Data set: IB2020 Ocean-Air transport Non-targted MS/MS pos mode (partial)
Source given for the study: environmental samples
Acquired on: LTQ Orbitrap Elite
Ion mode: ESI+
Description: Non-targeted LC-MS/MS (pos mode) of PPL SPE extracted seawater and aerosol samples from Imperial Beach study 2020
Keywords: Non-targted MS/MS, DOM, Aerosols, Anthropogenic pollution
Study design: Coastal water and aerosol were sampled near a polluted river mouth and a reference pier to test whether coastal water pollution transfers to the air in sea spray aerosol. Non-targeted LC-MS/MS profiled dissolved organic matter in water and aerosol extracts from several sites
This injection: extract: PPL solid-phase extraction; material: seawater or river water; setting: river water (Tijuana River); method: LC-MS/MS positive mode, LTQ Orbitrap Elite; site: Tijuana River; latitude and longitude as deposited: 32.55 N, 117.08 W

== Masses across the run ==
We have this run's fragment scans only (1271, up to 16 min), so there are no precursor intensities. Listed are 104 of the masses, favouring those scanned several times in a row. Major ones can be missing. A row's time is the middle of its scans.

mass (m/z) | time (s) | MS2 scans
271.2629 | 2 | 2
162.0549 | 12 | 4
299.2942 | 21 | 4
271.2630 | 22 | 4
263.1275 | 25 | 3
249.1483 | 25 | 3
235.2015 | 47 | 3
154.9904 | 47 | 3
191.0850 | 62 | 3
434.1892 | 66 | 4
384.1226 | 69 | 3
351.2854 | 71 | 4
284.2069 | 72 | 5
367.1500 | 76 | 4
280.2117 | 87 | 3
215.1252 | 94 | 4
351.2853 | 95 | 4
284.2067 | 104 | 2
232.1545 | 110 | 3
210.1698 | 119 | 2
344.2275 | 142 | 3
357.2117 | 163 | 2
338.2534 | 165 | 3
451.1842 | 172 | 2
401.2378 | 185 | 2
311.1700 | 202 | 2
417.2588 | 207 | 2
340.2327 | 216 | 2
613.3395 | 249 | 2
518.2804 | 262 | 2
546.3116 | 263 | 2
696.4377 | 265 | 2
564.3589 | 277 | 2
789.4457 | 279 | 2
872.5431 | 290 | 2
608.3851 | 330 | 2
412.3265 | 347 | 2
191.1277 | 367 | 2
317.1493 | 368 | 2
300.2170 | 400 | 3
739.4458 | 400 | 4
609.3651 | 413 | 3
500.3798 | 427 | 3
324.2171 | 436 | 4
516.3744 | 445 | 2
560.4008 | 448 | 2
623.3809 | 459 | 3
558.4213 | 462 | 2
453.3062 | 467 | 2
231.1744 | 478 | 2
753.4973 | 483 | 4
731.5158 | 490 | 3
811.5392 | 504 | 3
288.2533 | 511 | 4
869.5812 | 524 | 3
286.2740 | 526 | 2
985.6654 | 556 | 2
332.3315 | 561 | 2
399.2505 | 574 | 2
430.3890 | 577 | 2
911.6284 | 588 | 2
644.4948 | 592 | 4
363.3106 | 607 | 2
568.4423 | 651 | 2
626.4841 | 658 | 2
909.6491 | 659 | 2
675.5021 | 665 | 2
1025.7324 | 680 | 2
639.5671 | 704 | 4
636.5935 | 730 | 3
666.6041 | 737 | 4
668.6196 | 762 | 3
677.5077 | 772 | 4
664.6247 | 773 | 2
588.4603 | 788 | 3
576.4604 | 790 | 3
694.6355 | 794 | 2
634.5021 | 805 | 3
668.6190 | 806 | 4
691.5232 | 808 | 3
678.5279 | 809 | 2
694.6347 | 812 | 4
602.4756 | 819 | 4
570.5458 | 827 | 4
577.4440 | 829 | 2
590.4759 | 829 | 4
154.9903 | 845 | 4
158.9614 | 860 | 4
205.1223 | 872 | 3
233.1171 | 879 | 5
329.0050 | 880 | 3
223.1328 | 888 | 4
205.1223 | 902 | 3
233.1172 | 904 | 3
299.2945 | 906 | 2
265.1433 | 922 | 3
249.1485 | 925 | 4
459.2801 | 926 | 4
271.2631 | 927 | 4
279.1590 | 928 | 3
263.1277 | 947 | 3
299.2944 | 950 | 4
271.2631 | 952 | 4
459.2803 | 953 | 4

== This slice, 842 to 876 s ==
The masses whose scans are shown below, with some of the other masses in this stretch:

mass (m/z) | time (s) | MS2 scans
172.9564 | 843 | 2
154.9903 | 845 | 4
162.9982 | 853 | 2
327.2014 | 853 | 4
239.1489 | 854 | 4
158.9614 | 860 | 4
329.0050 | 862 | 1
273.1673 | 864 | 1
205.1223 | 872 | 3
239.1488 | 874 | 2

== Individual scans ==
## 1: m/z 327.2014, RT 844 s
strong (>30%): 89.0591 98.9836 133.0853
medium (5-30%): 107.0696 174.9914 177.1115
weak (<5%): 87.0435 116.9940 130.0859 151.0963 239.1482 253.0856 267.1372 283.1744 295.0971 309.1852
[M+H]+ of C14H30O8; probably heptaethylene glycol, OCCOCCOCCOCCOCCOCCOCCO or a near isomer.
Structure candidates for C14H30O8 [M+H]+, most likely first:
  0.47 heptaethylene glycol, OCCOCCOCCOCCOCCOCCOCCO
  0.53 something else
Fragment ions:
  89.0591: C4H9O2+
  107.0696: C4H11O3+
  133.0853: C6H13O3+ (loss of C8H18O5)
  177.1115: C8H17O4+ (loss of C6H14O4)

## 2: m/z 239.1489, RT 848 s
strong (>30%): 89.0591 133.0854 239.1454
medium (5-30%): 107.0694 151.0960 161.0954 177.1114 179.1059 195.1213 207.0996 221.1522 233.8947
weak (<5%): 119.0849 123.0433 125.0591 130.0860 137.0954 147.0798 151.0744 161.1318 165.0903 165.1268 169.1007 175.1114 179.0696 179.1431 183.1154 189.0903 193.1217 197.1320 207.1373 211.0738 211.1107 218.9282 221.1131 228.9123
[M+H]+ of C10H22O6; probably pentaethylene glycol, OCCOCCOCCOCCOCCO or a near isomer.
Structure candidates for C10H22O6 [M+H]+, most likely first:
  0.42 pentaethylene glycol, OCCOCCOCCOCCOCCO
  0.58 something else
Fragment ions:
  89.0591: C4H9O2+ (loss of C6H14O4)
  107.0694: C4H11O3+ (loss of C6H12O3)
  133.0854: C6H13O3+ (loss of C4H10O3)
  137.0954: C9H13O+
  151.0960: C6H15O4+ (loss of C4H8O2)
  177.1114: C8H17O4+ (loss of C2H6O2)
  195.1213: C8H19O5+ (loss of C2H4O)
  239.1454: C10H23O6+ precursor

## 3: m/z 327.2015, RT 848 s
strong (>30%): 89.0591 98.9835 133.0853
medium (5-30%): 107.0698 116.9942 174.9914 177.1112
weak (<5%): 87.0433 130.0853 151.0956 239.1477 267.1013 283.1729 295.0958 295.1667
Tentatively heptaethylene glycol, OCCOCCOCCOCCOCCOCCOCCO (C14H30O8, [M+H]+).
Structure candidates for C14H30O8 [M+H]+, most likely first:
  0.56 heptaethylene glycol, OCCOCCOCCOCCOCCOCCOCCO
  0.44 something else
Fragment ions:
  89.0591: C4H9O2+
  107.0698: C4H11O3+
  133.0853: C6H13O3+ (loss of C8H18O5)
  177.1112: C8H17O4+ (loss of C6H14O4)

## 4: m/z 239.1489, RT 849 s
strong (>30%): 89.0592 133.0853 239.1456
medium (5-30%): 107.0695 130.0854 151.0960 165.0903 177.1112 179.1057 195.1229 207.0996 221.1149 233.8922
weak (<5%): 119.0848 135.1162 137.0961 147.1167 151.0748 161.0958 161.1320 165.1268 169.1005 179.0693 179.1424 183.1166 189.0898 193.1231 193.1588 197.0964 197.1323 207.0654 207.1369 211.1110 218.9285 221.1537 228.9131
[M+H]+ of C10H22O6, probably pentaethylene glycol, OCCOCCOCCOCCOCCO. Likely class: Organooxygen compounds. This scan alone may not settle the call.
Structure candidates for C10H22O6 [M+H]+, most likely first:
  0.74 pentaethylene glycol, OCCOCCOCCOCCOCCO
  0.26 something else
Fragment ions:
  89.0592: C4H9O2+ from *CCOCCO
  107.0695: C4H11O3+ from *OCCOCCO
  133.0853: C6H13O3+ from *CCOCCOCCO
  151.0960: C6H15O4+ from *OCCOCCOCCO
  177.1112: C8H17O4+ from *CCOCCOCCOCCO
  239.1456: C10H23O6+ precursor

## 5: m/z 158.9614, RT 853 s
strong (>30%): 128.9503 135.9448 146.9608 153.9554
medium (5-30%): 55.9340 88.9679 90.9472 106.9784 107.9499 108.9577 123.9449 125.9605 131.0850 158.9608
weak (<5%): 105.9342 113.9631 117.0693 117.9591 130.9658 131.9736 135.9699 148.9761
Reads as salt cluster ion.

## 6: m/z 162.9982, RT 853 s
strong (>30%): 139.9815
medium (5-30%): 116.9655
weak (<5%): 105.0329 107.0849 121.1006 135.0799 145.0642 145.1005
Reads as inorganic or metal-containing ion.

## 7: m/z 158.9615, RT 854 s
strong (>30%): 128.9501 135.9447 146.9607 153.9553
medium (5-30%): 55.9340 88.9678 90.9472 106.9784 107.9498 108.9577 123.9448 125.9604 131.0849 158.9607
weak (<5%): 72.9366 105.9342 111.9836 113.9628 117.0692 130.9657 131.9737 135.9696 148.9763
Reads as salt cluster ion.

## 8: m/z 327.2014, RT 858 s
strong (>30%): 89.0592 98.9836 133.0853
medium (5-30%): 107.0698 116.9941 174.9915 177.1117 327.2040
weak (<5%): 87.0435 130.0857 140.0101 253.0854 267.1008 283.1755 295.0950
Ion formula C14H31O8+; adduct and structure open. Likely class: Organooxygen compounds.
Fragment ions:
  89.0592: C4H9O2+
  107.0698: C4H11O3+
  133.0853: C6H13O3+ (loss of C8H18O5)
  177.1117: C8H17O4+ (loss of C6H14O4)

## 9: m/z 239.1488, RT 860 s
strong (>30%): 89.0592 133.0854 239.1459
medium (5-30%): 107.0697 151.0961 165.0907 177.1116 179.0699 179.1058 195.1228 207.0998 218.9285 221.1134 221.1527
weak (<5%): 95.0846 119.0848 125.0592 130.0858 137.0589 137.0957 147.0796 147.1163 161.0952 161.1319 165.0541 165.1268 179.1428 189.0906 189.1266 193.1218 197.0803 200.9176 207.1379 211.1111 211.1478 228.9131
[M+H]+ of C10H22O6; a weak lead is pentaethylene glycol, OCCOCCOCCOCCOCCO or something close to it. This scan alone may not settle the call.
Structure candidates for C10H22O6 [M+H]+, most likely first:
  0.38 pentaethylene glycol, OCCOCCOCCOCCOCCO
  0.62 something else
Fragment ions:
  89.0592: C4H9O2+ (loss of C6H14O4)
  107.0697: C4H11O3+ (loss of C6H12O3)
  133.0854: C6H13O3+ (loss of C4H10O3)
  151.0961: C6H15O4+ (loss of C4H8O2)
  177.1116: C8H17O4+ (loss of C2H6O2)
  239.1459: C10H23O6+ precursor

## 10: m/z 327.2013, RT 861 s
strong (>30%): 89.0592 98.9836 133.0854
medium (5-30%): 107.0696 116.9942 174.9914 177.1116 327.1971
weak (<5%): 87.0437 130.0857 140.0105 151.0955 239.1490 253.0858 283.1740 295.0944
Ion formula C14H31O8+; adduct and structure open.
Fragment ions:
  89.0592: C4H9O2+
  107.0696: C4H11O3+
  133.0854: C6H13O3+ (loss of C8H18O5)
  177.1116: C8H17O4+ (loss of C6H14O4)
  327.1971: C14H31O8+ precursor

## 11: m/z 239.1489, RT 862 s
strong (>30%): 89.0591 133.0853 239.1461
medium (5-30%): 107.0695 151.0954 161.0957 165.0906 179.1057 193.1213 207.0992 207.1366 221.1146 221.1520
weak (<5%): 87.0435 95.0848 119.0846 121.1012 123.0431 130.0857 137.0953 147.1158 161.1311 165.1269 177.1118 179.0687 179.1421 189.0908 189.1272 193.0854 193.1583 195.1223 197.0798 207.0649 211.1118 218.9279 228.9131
[M+H]+ of C10H22O6; a weak lead is pentaethylene glycol, OCCOCCOCCOCCOCCO or something close to it. This scan alone may not settle the call.
Structure candidates for C10H22O6 [M+H]+, most likely first:
  0.38 pentaethylene glycol, OCCOCCOCCOCCOCCO
  0.62 something else
Fragment ions:
  89.0591: C4H9O2+ (loss of C6H14O4)
  107.0695: C4H11O3+ (loss of C6H12O3)
  133.0853: C6H13O3+ (loss of C4H10O3)
  151.0954: C6H15O4+ (loss of C4H8O2)
  177.1118: C8H17O4+ (loss of C2H6O2)
  195.1223: C8H19O5+ (loss of C2H4O)
  239.1461: C10H23O6+ precursor

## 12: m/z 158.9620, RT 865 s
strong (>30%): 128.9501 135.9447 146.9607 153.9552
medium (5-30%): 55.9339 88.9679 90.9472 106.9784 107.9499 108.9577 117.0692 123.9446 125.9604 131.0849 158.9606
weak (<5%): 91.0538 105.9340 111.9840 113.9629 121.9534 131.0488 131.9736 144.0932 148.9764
Reads as salt cluster ion.

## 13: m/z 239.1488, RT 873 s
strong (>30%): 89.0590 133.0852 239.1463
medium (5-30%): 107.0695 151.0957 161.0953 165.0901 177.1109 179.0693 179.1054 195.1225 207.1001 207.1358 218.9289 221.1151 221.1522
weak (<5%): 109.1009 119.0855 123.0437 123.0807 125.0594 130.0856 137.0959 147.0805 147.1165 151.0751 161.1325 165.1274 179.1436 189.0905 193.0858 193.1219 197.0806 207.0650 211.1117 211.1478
C10H23O6+; most likely C10H22O6 as [M+H]+. No structure assigned. This scan alone may not settle the call.
Structure candidates for C10H22O6 [M+H]+, most likely first:
  0.28 pentaethylene glycol, OCCOCCOCCOCCOCCO
  0.72 something else
Fragment ions:
  89.0590: C4H9O2+ (loss of C6H14O4)
  107.0695: C4H11O3+ (loss of C6H12O3)
  133.0852: C6H13O3+ (loss of C4H10O3)
  151.0957: C6H15O4+ (loss of C4H8O2)
  177.1109: C8H17O4+ (loss of C2H6O2)
  195.1225: C8H19O5+ (loss of C2H4O)
  239.1463: C10H23O6+ precursor

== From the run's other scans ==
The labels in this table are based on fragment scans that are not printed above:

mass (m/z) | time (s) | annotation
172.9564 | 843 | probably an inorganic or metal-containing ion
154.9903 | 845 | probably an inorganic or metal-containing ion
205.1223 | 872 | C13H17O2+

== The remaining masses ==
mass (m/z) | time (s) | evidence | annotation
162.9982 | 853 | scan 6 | probably an inorganic or metal-containing ion
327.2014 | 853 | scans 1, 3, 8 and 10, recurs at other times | likely heptaethylene glycol or an isomer, C14H30O8 [M+H]+, usually a lab contaminant (perhaps background, or a peak's tail)
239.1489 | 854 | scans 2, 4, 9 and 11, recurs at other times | likely pentaethylene glycol or an isomer, C10H22O6 [M+H]+, usually a lab contaminant (perhaps background, or a peak's tail)
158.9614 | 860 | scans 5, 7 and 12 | probably a salt cluster ion
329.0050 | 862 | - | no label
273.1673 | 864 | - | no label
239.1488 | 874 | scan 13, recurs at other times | probably C10H22O6 [M+H]+ (perhaps background, or a peak's tail)